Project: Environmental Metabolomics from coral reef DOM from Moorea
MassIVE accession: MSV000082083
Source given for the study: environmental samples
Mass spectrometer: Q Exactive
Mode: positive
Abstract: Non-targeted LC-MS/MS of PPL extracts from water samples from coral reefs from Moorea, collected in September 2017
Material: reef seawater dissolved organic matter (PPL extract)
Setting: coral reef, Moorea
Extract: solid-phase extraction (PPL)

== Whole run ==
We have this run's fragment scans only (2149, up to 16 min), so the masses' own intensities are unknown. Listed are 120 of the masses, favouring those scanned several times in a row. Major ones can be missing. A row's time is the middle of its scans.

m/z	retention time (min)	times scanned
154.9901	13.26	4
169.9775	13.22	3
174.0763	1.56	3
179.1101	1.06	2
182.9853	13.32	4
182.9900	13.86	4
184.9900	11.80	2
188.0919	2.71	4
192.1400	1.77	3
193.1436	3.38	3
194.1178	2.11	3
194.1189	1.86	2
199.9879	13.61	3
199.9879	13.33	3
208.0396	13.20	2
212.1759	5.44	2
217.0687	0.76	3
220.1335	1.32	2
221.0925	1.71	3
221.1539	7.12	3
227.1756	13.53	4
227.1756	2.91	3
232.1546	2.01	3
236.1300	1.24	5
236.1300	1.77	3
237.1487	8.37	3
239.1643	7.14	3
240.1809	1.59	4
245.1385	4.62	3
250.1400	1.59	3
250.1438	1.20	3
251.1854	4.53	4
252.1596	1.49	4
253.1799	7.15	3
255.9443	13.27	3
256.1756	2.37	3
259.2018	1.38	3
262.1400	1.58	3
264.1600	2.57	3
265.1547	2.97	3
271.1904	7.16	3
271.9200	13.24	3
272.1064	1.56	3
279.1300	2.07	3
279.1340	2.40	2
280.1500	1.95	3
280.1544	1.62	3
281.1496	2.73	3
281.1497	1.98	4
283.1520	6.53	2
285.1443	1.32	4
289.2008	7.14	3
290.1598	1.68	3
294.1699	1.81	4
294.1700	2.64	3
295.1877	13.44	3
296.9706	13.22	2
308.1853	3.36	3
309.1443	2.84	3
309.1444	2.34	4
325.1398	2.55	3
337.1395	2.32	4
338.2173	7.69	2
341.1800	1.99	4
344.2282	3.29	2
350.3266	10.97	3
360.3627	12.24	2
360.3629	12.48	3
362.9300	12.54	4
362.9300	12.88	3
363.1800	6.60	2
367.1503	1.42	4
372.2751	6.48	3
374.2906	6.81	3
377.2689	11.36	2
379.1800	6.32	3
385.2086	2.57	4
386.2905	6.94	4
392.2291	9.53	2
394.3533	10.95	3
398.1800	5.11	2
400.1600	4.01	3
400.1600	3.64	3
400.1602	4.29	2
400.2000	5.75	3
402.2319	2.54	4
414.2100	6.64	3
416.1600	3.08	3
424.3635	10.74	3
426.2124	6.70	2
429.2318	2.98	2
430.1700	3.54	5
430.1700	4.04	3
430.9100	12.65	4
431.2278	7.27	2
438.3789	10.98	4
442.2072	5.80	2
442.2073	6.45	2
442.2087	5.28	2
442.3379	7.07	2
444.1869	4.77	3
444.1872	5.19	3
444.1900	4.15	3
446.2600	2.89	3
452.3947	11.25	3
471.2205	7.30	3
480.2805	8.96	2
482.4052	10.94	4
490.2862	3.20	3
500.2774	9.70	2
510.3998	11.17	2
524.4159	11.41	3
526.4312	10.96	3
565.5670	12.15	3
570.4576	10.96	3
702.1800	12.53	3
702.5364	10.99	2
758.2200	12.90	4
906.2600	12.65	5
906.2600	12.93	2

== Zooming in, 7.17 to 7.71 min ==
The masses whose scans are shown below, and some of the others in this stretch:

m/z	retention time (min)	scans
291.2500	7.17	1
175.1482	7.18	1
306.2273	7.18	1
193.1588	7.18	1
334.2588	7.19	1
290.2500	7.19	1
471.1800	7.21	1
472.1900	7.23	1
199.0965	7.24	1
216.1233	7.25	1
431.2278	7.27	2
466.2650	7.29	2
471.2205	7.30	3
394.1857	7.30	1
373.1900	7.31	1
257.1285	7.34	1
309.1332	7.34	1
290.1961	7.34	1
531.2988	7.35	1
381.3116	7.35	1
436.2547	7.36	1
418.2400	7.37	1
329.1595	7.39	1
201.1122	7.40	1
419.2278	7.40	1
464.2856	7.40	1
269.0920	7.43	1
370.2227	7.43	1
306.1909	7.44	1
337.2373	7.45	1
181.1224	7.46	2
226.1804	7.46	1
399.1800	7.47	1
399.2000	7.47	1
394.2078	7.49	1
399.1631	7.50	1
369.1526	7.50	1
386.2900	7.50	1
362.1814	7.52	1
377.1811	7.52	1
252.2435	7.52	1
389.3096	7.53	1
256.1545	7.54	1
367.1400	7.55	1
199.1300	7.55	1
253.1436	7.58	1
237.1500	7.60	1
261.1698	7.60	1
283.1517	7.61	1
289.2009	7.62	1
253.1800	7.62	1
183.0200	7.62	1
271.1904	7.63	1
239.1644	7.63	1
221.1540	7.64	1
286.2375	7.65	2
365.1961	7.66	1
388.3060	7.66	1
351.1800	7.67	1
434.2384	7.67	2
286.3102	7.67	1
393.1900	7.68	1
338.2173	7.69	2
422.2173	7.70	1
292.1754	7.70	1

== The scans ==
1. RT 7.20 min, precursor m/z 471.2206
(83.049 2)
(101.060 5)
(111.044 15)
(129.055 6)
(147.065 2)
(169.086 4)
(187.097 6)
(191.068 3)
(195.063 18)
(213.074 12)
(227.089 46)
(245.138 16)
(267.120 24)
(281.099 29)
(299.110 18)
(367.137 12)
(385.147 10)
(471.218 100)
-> Likely formula C21H36O10 ([M+Na]+, ion C21H36NaO10+). Estimated probability 0.97.
Peak formulas, by exact mass: 471.218 precursor | 385.147 C16H26NaO9+ loss of C5H10O | 367.137 C16H24NaO8+ loss of C5H12O2 | 299.110 C12H20NaO7+ loss of C9H16O3 | 281.099 C12H18NaO6+ loss of C9H18O4 | 267.120 C12H20NaO5+ | 245.138 C12H21O5+ | 227.089 C9H16NaO5+ | 213.074 C8H14NaO5+ | 195.063 C8H12NaO4+ | 191.068 C9H12NaO3+ | 187.097 C9H15O4+ | 169.086 C9H13O3+ | 129.055 C6H9O3+ | 111.044 C6H7O2+ | 101.060 C5H9O2+ | 83.049 C5H7O+

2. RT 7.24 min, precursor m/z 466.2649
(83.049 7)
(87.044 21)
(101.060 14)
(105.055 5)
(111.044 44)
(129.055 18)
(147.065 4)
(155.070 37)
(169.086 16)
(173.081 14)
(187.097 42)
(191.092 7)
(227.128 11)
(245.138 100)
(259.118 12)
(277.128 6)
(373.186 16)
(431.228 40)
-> Elutes with scan 1, and together they fit one molecule, C21H36O10, as [M+Na]+ there and [M+NH4]+ here. The ion is then C21H40NO10+.
Peak formulas, by exact mass: 431.228 C21H35O9+ loss of H2O + NH3 | 373.186 C18H29O8+ | 277.128 C12H21O7+ loss of C9H19NO3 | 259.118 C12H19O6+ | 245.138 C12H21O5+ | 227.128 C12H19O4+ | 191.092 C8H15O5+ | 187.097 C9H15O4+ | 173.081 C8H13O4+ | 169.086 C9H13O3+ | 155.070 C8H11O3+ | 147.065 C6H11O4+ | 129.055 C6H9O3+ | 111.044 C6H7O2+ | 105.055 C4H9O3+ | 101.060 C5H9O2+ | 87.044 C4H7O2+ | 83.049 C5H7O+

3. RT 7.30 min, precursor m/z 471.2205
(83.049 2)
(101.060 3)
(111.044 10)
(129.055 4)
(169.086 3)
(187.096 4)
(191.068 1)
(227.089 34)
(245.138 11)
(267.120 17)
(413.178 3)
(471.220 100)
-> Likely formula C21H36O10 ([M+Na]+, ion C21H36NaO10+). Estimated probability 0.99.
Peak formulas, by exact mass: 471.220 precursor | 413.178 C18H30NaO9+ loss of C3H6O | 267.120 C12H20NaO5+ | 245.138 C12H21O5+ | 227.089 C9H16NaO5+ | 187.096 C9H15O4+ | 169.086 C9H13O3+ | 129.055 C6H9O3+ | 111.044 C6H7O2+ | 101.060 C5H9O2+ | 83.049 C5H7O+

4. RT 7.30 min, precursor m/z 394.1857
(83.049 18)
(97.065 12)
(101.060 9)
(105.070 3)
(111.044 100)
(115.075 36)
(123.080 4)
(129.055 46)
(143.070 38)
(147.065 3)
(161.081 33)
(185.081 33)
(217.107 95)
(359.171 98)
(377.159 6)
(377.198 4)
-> Ion formula probably C20H28NO7+. Estimated probability 0.66.
Peak formulas, by exact mass: 377.159 C20H25O7+ loss of NH3 | 217.107 C10H17O5+ loss of C10H11NO2 | 185.081 C9H13O4+ | 161.081 C7H13O4+ | 143.070 C7H11O3+ | 129.055 C6H9O3+ | 123.080 C8H11O+ | 115.075 C6H11O2+ | 111.044 C6H7O2+ | 101.060 C5H9O2+ | 97.065 C6H9O+ | 83.049 C5H7O+

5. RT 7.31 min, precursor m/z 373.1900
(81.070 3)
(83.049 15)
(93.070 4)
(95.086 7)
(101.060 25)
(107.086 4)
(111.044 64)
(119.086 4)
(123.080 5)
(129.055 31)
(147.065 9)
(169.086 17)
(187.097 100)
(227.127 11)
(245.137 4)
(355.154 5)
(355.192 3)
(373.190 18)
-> The ion at 187.097 would be the monomer if this is a proton-bound dimer. Fragments with one fitting formula: 169.086 C9H13O3+, 147.065 C6H11O4+, 129.055 C6H9O3+, 111.044 C6H7O2+, 101.060 C5H9O2+, 95.086 C7H11+, 83.049 C5H7O+.

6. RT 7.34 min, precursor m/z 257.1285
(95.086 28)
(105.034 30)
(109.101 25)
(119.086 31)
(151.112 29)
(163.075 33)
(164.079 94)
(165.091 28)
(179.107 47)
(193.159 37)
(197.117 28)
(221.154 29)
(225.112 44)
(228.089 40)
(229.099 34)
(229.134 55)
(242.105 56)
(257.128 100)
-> Ion formula C15H17N2O2+; adduct and structure open. This scan alone may not settle the call. Estimated probability 0.98.
Peak formulas, by exact mass: 257.128 precursor | 242.105 C14H14N2O2+• | 229.134 C14H17N2O+ loss of CO | 228.089 C13H12N2O2+• | 179.107 C11H15O2+ loss of C4H2N2 | 165.091 C10H13O2+ loss of C5H4N2 | 163.075 C10H11O2+ loss of C5H6N2 | 119.086 C9H11+ loss of C6H6N2O2 | 109.101 C8H13+ loss of C7H4N2O2 | 105.034 C7H5O+ loss of C8H12N2O | 95.086 C7H11+ loss of C8H6N2O2

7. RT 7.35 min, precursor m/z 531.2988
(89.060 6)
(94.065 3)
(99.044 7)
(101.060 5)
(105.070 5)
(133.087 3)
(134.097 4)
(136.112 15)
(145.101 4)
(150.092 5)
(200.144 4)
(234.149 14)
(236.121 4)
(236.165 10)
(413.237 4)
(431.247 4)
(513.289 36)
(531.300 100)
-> Losses from the precursor: H2O to 513.289. Fragments with one fitting formula: 150.092 C9H12NO+, 145.101 C11H13+, 136.112 C9H14N+, 134.097 C9H12N+, 105.070 C8H9+, 101.060 C5H9O2+, 99.044 C5H7O2+, 94.065 C6H8N+, 89.060 C4H9O2+. Commonly read as 89.060 (polyethylene glycol unit), though other structures fit.

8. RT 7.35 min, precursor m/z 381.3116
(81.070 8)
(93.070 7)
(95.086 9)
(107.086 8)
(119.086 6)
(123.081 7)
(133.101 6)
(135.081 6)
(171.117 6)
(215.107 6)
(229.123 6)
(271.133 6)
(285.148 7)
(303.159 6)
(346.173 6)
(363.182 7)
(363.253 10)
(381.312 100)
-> Ion formula probably C22H41N2O3+. This spectrum alone may not be enough to confirm it. Estimated probability 0.65.
Peak formulas, by exact mass: 381.312 precursor | 171.117 C13H15+ | 135.081 C9H11O+ | 133.101 C10H13+ | 123.081 C8H11O+ | 119.086 C9H11+ | 107.086 C8H11+ | 95.086 C7H11+ | 93.070 C7H9+ | 81.070 C6H9+

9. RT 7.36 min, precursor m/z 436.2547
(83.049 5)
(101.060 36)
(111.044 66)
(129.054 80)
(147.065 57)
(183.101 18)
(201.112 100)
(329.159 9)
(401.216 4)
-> Likely (AA-BD)2 linear, O=C(O)CCCCC(=O)OCCCCOC(=O)CCCCC(=O)OCCCCO (C20H34O9, [M+NH4]+). Estimated probability 0.82. Class: Hydroxy acids and derivatives.
Possible structures for C20H34O9 [M+NH4]+ (probability): (AA-BD)2 linear, O=C(O)CCCCC(=O)OCCCCOC(=O)CCCCC(=O)OCCCCO (82%) | not listed (18%)
Peak formulas, by exact mass: 401.216 C20H33O8+ loss of H2O + NH3 | 201.112 C10H17O4+ | 183.101 C10H15O3+ | 147.065 C6H11O4+ (piece *OC(=O)CCCCC(=O)O) | 129.054 C6H9O3+ | 111.044 C6H7O2+ | 101.060 C5H9O2+ (piece *CCCCC(=O)O) | 83.049 C5H7O+

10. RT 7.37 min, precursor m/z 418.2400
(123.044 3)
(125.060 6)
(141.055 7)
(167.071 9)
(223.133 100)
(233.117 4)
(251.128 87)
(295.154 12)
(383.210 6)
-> Fragments with one fitting formula: 167.071 C9H11O3+, 141.055 C7H9O3+, 125.060 C7H9O2+.

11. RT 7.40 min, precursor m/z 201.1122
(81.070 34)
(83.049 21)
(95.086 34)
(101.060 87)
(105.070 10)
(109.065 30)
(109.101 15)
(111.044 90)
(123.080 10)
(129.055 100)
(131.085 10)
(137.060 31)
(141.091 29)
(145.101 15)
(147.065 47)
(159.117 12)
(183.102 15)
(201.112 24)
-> Ion formula probably C10H17O4+. This scan alone may not settle the call. Estimated probability 0.90.
Peak formulas, by exact mass: 201.112 precursor | 183.102 C10H15O3+ loss of H2O | 147.065 C6H11O4+ loss of C4H6 | 141.091 C8H13O2+ loss of C2H4O2 | 137.060 C8H9O2+ | 129.055 C6H9O3+ loss of C4H8O | 123.080 C8H11O+ loss of C2H6O3 | 111.044 C6H7O2+ loss of C4H10O2 | 109.101 C8H13+ loss of C2H4O4 | 109.065 C7H9O+ loss of C3H8O3 | 105.070 C8H9+ | 101.060 C5H9O2+ loss of C5H8O2 | 95.086 C7H11+ loss of C3H6O4 | 83.049 C5H7O+ loss of C5H10O3 | 81.070 C6H9+ loss of C4H8O4

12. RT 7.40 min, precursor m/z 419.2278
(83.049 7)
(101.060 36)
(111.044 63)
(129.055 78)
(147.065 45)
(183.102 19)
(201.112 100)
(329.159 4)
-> Appears at about the same time as scan 9, and together they fit one molecule, C20H34O9, as [M+NH4]+ there and [M+H]+ here. [M+H]+ of C20H34O9; best candidate, uncertain: (AA-BD)2 linear, O=C(O)CCCCC(=O)OCCCCOC(=O)CCCCC(=O)OCCCCO. Estimated probability 0.61. Class: Hydroxy acids and derivatives.
Possible structures for C20H34O9 [M+H]+ (probability): (AA-BD)2 linear, O=C(O)CCCCC(=O)OCCCCOC(=O)CCCCC(=O)OCCCCO (61%) | not listed (39%)
Peak formulas, by exact mass: 329.159 C16H25O7+ loss of C4H10O2 | 201.112 C10H17O4+ | 183.102 C10H15O3+ | 147.065 C6H11O4+ | 129.055 C6H9O3+ | 111.044 C6H7O2+ | 101.060 C5H9O2+ | 83.049 C5H7O+

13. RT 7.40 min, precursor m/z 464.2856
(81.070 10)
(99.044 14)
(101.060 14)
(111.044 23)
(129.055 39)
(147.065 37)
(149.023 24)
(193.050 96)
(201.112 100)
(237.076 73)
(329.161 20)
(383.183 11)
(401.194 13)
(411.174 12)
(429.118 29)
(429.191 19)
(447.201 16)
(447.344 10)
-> Ion formula probably C22H42NO9+. This spectrum alone may not be enough to confirm it. Estimated probability 0.73.
Peak formulas, by exact mass: 237.076 C12H13O5+ | 201.112 C10H17O4+ | 193.050 C10H9O4+ | 149.023 C8H5O3+ | 147.065 C6H11O4+ | 129.055 C6H9O3+ | 111.044 C6H7O2+ | 101.060 C5H9O2+ | 99.044 C5H7O2+ | 81.070 C6H9+

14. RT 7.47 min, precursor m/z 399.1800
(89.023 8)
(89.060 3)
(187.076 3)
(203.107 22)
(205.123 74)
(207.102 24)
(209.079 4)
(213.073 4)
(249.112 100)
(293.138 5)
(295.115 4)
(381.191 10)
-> Ranked ion formulas (unconfirmed): C23H27O6+ 0.75. Assuming C23H27O6+: assigned product ions: 293.138 C16H21O5+, 249.112 C14H17O4+, 207.102 C12H15O3+, 205.123 C13H17O2+, 203.107 C13H15O2+, 89.023 C3H5O3+.

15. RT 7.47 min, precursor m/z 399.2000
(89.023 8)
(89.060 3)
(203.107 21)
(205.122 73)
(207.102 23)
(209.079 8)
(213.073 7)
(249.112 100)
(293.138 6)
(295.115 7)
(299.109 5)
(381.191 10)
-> Ranked ion formulas (unconfirmed): C18H32NaO8+ 0.18. Fragments with one fitting formula: 89.023 C3H5O3+.

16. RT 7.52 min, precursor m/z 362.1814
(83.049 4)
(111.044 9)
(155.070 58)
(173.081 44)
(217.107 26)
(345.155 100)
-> [M+NH4]+ of C16H24O8; best candidate, uncertain: 1,4,11,14-tetraoxacycloicosane-5,10,15,20-tetrone, O=C1CCCCC(=O)OCCOC(=O)CCCCC(=O)OCCO1. Estimated probability 0.54. Class: Carboxylic acids and derivatives.
Possible structures for C16H24O8 [M+NH4]+ (probability): 1,4,11,14-tetraoxacycloicosane-5,10,15,20-tetrone, O=C1CCCCC(=O)OCCOC(=O)CCCCC(=O)OCCO1 (54%) | 1,6,11,16-tetraoxacycloicosane-2,5,12,15-tetrone, O=C1CCC(=O)OCCCCOC(=O)CCC(=O)OCCCCO1 (3%) | not listed (43%)
Peak formulas, by exact mass: 345.155 C16H25O8+ loss of NH3 | 217.107 C10H17O5+ loss of C6H11NO3 | 173.081 C8H13O4+ loss of C8H15NO4 | 155.070 C8H11O3+ | 111.044 C6H7O2+

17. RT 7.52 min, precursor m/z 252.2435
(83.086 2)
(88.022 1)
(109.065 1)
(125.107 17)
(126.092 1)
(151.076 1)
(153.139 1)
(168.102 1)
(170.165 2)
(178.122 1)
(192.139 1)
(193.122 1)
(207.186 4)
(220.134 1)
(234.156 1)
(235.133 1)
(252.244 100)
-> Ion formula probably C15H30N3+. This scan alone may not settle the call. Estimated probability 0.76.
Peak formulas, by exact mass: 252.244 precursor | 207.186 C13H23N2+ loss of C2H7N | 170.165 C9H20N3+ loss of C6H10 | 153.139 C9H17N2+ loss of C6H13N | 125.107 C7H13N2+ loss of C8H17N | 83.086 C6H11+ loss of C9H19N3

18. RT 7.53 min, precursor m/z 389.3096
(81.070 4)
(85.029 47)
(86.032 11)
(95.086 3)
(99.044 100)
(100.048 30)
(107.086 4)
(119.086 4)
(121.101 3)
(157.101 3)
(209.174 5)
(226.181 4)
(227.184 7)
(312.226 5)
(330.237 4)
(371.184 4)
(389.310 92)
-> Ion formula probably C21H42NO5+. What was isolated is the M+1 isotope of that ion. Estimated probability 0.64.

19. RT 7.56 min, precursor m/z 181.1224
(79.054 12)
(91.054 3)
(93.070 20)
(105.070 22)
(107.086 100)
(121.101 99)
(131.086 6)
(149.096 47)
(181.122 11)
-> Ion formula C11H17O2+; adduct and structure open. Estimated probability 1.00.
Peak formulas, by exact mass: 181.122 precursor | 149.096 C10H13O+ loss of CH4O | 131.086 C10H11+ | 121.101 C9H13+ loss of C2H4O2 | 107.086 C8H11+ loss of C3H6O2 | 105.070 C8H9+ loss of C3H8O2 | 93.070 C7H9+ loss of C4H8O2 | 79.054 C6H7+ loss of C5H10O2

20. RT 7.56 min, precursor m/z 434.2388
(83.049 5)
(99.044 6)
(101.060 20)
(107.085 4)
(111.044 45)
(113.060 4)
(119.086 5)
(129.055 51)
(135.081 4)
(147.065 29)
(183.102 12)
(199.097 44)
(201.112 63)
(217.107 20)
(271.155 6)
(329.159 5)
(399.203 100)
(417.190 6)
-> Likely formula C20H32O9 ([M+NH4]+, ion C20H36NO9+). Estimated probability 0.98.
Peak formulas, by exact mass: 399.203 C20H31O8+ loss of H2O + NH3 | 329.159 C16H25O7+ loss of C4H11NO2 | 271.155 C14H23O5+ loss of C6H13NO4 | 217.107 C10H17O5+ | 201.112 C10H17O4+ | 199.097 C10H15O4+ | 183.102 C10H15O3+ | 147.065 C6H11O4+ | 135.081 C9H11O+ | 129.055 C6H9O3+ | 119.086 C9H11+ | 113.060 C6H9O2+ | 111.044 C6H7O2+ | 107.085 C8H11+ | 101.060 C5H9O2+ | 99.044 C5H7O2+ | 83.049 C5H7O+

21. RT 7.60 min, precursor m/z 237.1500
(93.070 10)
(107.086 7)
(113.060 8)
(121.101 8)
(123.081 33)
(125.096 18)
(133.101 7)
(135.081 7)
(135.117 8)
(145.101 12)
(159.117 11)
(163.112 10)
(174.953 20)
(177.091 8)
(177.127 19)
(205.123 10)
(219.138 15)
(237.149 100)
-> Losses from the precursor: CH4O to 205.123. Fragments with one fitting formula: 163.112 C11H15O+, 159.117 C12H15+, 145.101 C11H13+, 135.117 C10H15+, 135.081 C9H11O+, 133.101 C10H13+, 125.096 C8H13O+, 123.081 C8H11O+, 121.101 C9H13+, 113.060 C6H9O2+, 107.086 C8H11+, 93.070 C7H9+.

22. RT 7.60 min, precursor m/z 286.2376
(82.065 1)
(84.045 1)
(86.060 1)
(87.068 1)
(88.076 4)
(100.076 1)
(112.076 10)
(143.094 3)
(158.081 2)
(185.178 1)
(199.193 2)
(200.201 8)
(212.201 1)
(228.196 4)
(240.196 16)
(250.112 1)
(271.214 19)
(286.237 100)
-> Ion formula probably C16H32NO3+. Estimated probability 0.75.
Peak formulas, by exact mass: 286.237 precursor | 240.196 C14H26NO2+ loss of C2H6O | 228.196 C13H26NO2+ loss of C3H6O | 200.201 C12H26NO+ loss of C4H6O2 | 158.081 C7H12NO3+ loss of C9H20 | 112.076 C6H10NO+ loss of C10H22O2 | 100.076 C5H10NO+ loss of C11H22O2 | 88.076 C4H10NO+ loss of C12H22O2 | 86.060 C4H8NO+ | 82.065 C5H8N+

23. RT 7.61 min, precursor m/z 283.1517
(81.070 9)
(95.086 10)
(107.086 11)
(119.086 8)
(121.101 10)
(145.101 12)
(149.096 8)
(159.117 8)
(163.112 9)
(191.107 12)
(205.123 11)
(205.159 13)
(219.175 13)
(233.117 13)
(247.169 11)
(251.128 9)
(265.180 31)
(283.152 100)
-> Likely formula C13H24O5 ([M+Na]+, ion C13H24NaO5+). This ion alone may not settle the call. Estimated probability 0.92.
Peak formulas, by exact mass: 283.152 precursor | 205.123 C13H17O2+ | 191.107 C12H15O2+ | 163.112 C11H15O+ | 159.117 C12H15+ | 149.096 C10H13O+ | 145.101 C11H13+ | 121.101 C9H13+ | 119.086 C9H11+ | 107.086 C8H11+ | 95.086 C7H11+ loss of C6H13NaO5 | 81.070 C6H9+

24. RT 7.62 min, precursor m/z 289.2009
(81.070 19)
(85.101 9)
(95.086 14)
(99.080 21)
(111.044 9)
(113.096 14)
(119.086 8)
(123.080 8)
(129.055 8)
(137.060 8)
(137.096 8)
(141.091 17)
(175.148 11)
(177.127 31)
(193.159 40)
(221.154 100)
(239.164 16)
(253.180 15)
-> Likely formula C15H28O5 ([M+H]+, ion C15H29O5+). Estimated probability 1.00.
Peak formulas, by exact mass: 253.180 C15H25O3+ loss of 2 H2O | 239.164 C14H23O3+ | 221.154 C14H21O2+ | 193.159 C13H21O+ | 177.127 C12H17O+ | 175.148 C13H19+ | 141.091 C8H13O2+ loss of C7H16O3 | 137.096 C9H13O+ | 137.060 C8H9O2+ | 129.055 C6H9O3+ loss of C9H20O2 | 123.080 C8H11O+ | 119.086 C9H11+ | 113.096 C7H13O+ loss of C8H16O4 | 111.044 C6H7O2+ | 99.080 C6H11O+ loss of C9H18O4 | 95.086 C7H11+ loss of C8H18O5 | 85.101 C6H13+ | 81.070 C6H9+

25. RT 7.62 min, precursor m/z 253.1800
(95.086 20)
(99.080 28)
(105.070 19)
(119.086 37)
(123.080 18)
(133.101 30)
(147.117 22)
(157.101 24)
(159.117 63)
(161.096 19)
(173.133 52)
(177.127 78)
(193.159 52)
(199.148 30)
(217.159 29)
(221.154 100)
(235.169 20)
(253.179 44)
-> Comes out with scan 24, and together they fit one molecule, C15H28O5, as [M+H]+ there and [M+H-2H2O]+ here. The ion is then C15H25O3+.
Peak formulas, by exact mass: 253.179 precursor | 235.169 C15H23O2+ loss of H2O | 221.154 C14H21O2+ loss of CH4O | 217.159 C15H21O+ loss of 2 H2O | 199.148 C15H19+ loss of 3 H2O | 193.159 C13H21O+ loss of C2H4O2 | 177.127 C12H17O+ loss of C3H8O2 | 173.133 C13H17+ | 159.117 C12H15+ | 157.101 C12H13+ | 147.117 C11H15+ loss of C4H10O3 | 133.101 C10H13+ loss of C5H12O3 | 123.080 C8H11O+ loss of C7H14O2 | 119.086 C9H11+ loss of C6H14O3 | 105.070 C8H9+ loss of C7H16O3 | 99.080 C6H11O+ loss of C9H14O2 | 95.086 C7H11+ loss of C8H14O3

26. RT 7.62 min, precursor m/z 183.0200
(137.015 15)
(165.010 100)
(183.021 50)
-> Likely formula C9H7ClO2 ([M+H]+, ion C9H8ClO2+). Estimated probability 0.88.
Possible structures for C9H7ClO2 [M+H]+ (probability): 4-chlorocinnamic acid, O=C(O)C=Cc1ccc(Cl)cc1 (28%) | 3-(2-chlorophenyl)prop-2-enoic acid, O=C(O)C=Cc1ccccc1Cl (6%) | 6-chloro-3-methyl-3H-2-benzofuran-1-one, CC1OC(=O)c2cc(Cl)ccc21 (4%) | 3-(3-chlorophenyl)prop-2-enoic acid, O=C(O)C=Cc1cccc(Cl)c1 (3%) | not listed (59%)
Peak formulas, by exact mass: 183.021 precursor | 165.010 C9H6ClO+ loss of H2O | 137.015 C8H6Cl+ loss of CH2O2

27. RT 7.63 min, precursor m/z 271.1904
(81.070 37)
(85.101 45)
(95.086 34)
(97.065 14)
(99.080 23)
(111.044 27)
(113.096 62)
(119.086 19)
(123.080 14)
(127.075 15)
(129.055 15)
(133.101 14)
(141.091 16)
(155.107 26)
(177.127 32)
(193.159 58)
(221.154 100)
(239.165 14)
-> Elutes with scan 24, and the two masses fit one molecule, C15H28O5, as [M+H]+ there and [M+H-H2O]+ here. That would make the ion C15H27O4+.
Peak formulas, by exact mass: 239.165 C14H23O3+ loss of CH4O | 221.154 C14H21O2+ | 193.159 C13H21O+ loss of C2H6O3 | 177.127 C12H17O+ | 155.107 C9H15O2+ loss of C6H12O2 | 141.091 C8H13O2+ loss of C7H14O2 | 133.101 C10H13+ | 129.055 C6H9O3+ loss of C9H18O | 127.075 C7H11O2+ loss of C8H16O2 | 123.080 C8H11O+ loss of C7H16O3 | 119.086 C9H11+ | 113.096 C7H13O+ loss of C8H14O3 | 111.044 C6H7O2+ loss of C9H20O2 | 99.080 C6H11O+ loss of C9H16O3 | 97.065 C6H9O+ loss of C9H18O3 | 95.086 C7H11+ loss of C8H16O4 | 85.101 C6H13+ loss of C9H14O4 | 81.070 C6H9+ loss of C9H18O4

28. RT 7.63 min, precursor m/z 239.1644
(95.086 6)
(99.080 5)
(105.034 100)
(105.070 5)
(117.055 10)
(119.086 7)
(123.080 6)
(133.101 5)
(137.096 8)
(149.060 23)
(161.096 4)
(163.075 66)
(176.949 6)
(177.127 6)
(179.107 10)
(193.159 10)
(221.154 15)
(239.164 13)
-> Ion formula C14H23O3+; adduct and structure open. Estimated probability 0.97.
Peak formulas, by exact mass: 239.164 precursor | 221.154 C14H21O2+ loss of H2O | 193.159 C13H21O+ loss of CH2O2 | 179.107 C11H15O2+ loss of C3H8O | 177.127 C12H17O+ loss of C2H6O2 | 161.096 C11H13O+ | 137.096 C9H13O+ loss of C5H10O2 | 133.101 C10H13+ loss of C4H10O3 | 123.080 C8H11O+ loss of C6H12O2 | 119.086 C9H11+ loss of C5H12O3 | 117.055 C5H9O3+ loss of C9H14 | 105.070 C8H9+ loss of C6H14O3 | 105.034 C7H5O+ | 99.080 C6H11O+ loss of C8H12O2 | 95.086 C7H11+ loss of C7H12O3

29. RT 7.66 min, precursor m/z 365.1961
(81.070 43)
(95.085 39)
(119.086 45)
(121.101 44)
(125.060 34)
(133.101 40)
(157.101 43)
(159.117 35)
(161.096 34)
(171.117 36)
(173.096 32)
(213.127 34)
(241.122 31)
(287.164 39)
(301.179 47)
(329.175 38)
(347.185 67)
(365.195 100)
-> Likely formula C20H28O6 ([M+H]+, ion C20H29O6+). Estimated probability 0.83.
Peak formulas, by exact mass: 365.195 precursor | 347.185 C20H27O5+ loss of H2O | 329.175 C20H25O4+ loss of 2 H2O | 287.164 C18H23O3+ loss of C2H6O3 | 213.127 C15H17O+ loss of C5H12O5 | 173.096 C12H13O+ loss of C8H16O5 | 171.117 C13H15+ loss of C7H14O6 | 161.096 C11H13O+ | 159.117 C12H15+ | 157.101 C12H13+ | 133.101 C10H13+ | 125.060 C7H9O2+ | 121.101 C9H13+ | 119.086 C9H11+ | 95.085 C7H11+ | 81.070 C6H9+

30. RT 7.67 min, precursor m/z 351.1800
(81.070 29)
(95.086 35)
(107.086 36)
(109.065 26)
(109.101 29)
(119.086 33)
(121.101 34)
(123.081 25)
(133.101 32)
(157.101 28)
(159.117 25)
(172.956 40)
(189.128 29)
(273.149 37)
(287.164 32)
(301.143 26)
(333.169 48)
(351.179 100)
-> Likely formula C19H26O6 ([M+H]+, ion C19H27O6+). Estimated probability 0.88.
Peak formulas, by exact mass: 351.179 precursor | 333.169 C19H25O5+ loss of H2O | 301.143 C18H21O4+ | 287.164 C18H23O3+ loss of CH2O2 + H2O | 273.149 C17H21O3+ loss of C2H6O3 | 189.128 C13H17O+ loss of C6H10O5 | 159.117 C12H15+ loss of C7H12O6 | 157.101 C12H13+ loss of C7H14O6 | 133.101 C10H13+ | 123.081 C8H11O+ | 121.101 C9H13+ | 119.086 C9H11+ | 109.101 C8H13+ | 109.065 C7H9O+ | 107.086 C8H11+ | 95.086 C7H11+ | 81.070 C6H9+

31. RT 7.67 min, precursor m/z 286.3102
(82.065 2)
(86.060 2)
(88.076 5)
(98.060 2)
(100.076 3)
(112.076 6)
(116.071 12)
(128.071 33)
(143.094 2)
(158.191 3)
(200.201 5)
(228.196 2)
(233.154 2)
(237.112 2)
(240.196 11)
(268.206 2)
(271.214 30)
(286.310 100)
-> Fragments with one fitting formula: 158.191 C10H24N+, 88.076 C4H10NO+, 86.060 C4H8NO+, 82.065 C5H8N+.

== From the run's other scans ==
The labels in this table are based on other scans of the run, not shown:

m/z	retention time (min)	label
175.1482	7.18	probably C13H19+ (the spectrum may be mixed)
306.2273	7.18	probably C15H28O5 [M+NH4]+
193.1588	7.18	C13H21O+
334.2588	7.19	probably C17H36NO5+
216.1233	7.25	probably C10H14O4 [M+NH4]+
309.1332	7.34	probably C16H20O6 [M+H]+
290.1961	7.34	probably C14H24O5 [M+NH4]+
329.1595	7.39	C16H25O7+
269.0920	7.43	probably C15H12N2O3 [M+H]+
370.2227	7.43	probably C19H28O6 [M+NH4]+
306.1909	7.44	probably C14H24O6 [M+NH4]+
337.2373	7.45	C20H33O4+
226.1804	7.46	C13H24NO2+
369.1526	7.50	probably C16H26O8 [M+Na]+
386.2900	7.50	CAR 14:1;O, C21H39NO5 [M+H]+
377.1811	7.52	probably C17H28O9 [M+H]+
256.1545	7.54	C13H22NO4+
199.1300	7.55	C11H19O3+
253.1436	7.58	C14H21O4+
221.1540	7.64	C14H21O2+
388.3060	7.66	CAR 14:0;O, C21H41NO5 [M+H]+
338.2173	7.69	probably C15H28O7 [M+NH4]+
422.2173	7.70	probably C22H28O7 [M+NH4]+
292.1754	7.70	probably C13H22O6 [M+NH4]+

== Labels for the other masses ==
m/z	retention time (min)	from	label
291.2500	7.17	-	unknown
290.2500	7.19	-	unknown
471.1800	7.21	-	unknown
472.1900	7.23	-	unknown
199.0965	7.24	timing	probably [M+H]+ of the molecule that gives 216.1233 (C10H14O4)
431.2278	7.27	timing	probably [M+H-H2O]+ of the molecule that gives 466.2650 (C21H36O10)
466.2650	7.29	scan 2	probably C21H36O10 [M+NH4]+
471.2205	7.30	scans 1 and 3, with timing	probably [M+Na]+ of the molecule that gives 466.2650 (C21H36O10)
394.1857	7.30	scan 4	tentatively C20H28NO7+
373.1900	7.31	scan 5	unknown
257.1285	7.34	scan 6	probably C15H17N2O2+
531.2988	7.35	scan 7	unknown
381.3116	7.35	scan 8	tentatively C22H41N2O3+
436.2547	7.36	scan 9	likely (AA-BD)2 linear, C20H34O9 [M+NH4]+, usually a lab contaminant
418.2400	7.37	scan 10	unknown
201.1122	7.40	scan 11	tentatively C10H17O4+
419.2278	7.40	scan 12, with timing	probably [M+H]+ of the molecule that gives 436.2547 (likely (AA-BD)2 linear), usually a lab contaminant
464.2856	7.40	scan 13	tentatively C22H42NO9+
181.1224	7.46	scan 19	C11H17O2+
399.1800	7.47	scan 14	unknown
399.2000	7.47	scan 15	unknown
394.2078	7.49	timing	probably [M+NH4]+ of the molecule that gives 377.1811 (C17H28O9)
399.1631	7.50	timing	probably [M+Na]+ of the molecule that gives 377.1811 (C17H28O9)
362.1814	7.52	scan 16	tentatively 1,4,11,14-tetraoxacycloicosane-5,10,15,20-tetrone, C16H24O8 [M+NH4]+, usually a lab contaminant
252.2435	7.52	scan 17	tentatively C15H30N3+
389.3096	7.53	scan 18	perhaps an isotope peak of C21H42NO5+
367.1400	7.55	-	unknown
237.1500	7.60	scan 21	unknown
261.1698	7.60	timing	probably [M+H]+ of the molecule that gives 283.1517 (C13H24O5)
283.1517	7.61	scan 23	probably C13H24O5 [M+Na]+
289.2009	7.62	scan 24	probably C15H28O5 [M+H]+
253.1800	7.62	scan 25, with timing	probably [M+H-2H2O]+ of the molecule that gives 289.2009 (C15H28O5)
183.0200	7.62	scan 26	probably C9H7ClO2 [M+H]+
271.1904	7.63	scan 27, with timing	probably [M+H-H2O]+ of the molecule that gives 289.2009 (C15H28O5)
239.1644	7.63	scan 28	C14H23O3+
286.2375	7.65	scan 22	tentatively C16H32NO3+
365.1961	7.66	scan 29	probably C20H28O6 [M+H]+
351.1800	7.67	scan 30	probably C19H26O6 [M+H]+
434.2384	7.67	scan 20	probably C20H32O9 [M+NH4]+
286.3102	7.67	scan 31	unknown
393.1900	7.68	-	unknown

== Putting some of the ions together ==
- At 7.25 min, 2 masses probably come from one molecule, C10H14O4: 216.1233 [M+NH4]+ and 199.0965 [M+H]+.
- At 7.29 min, 3 masses probably come from one molecule, C21H36O10: 466.2650 [M+NH4]+, 471.2205 [M+Na]+ and 431.2278 [M+H-H2O]+.
- At 7.36 min, 2 masses probably come from one molecule, likely (AA-BD)2 linear (C20H34O9), usually a lab contaminant: 436.2547 [M+NH4]+ and 419.2278 [M+H]+.
- At 7.52 min, 3 masses probably come from one molecule, C17H28O9: 377.1811 [M+H]+, 399.1631 [M+Na]+ and 394.2078 [M+NH4]+.
- At 7.61 min, 2 masses probably come from one molecule, C13H24O5: 283.1517 [M+Na]+ and 261.1698 [M+H]+.
- At 7.62 min, 3 masses probably come from one molecule, C15H28O5: 289.2009 [M+H]+, 271.1904 [M+H-H2O]+ and 253.1800 [M+H-2H2O]+.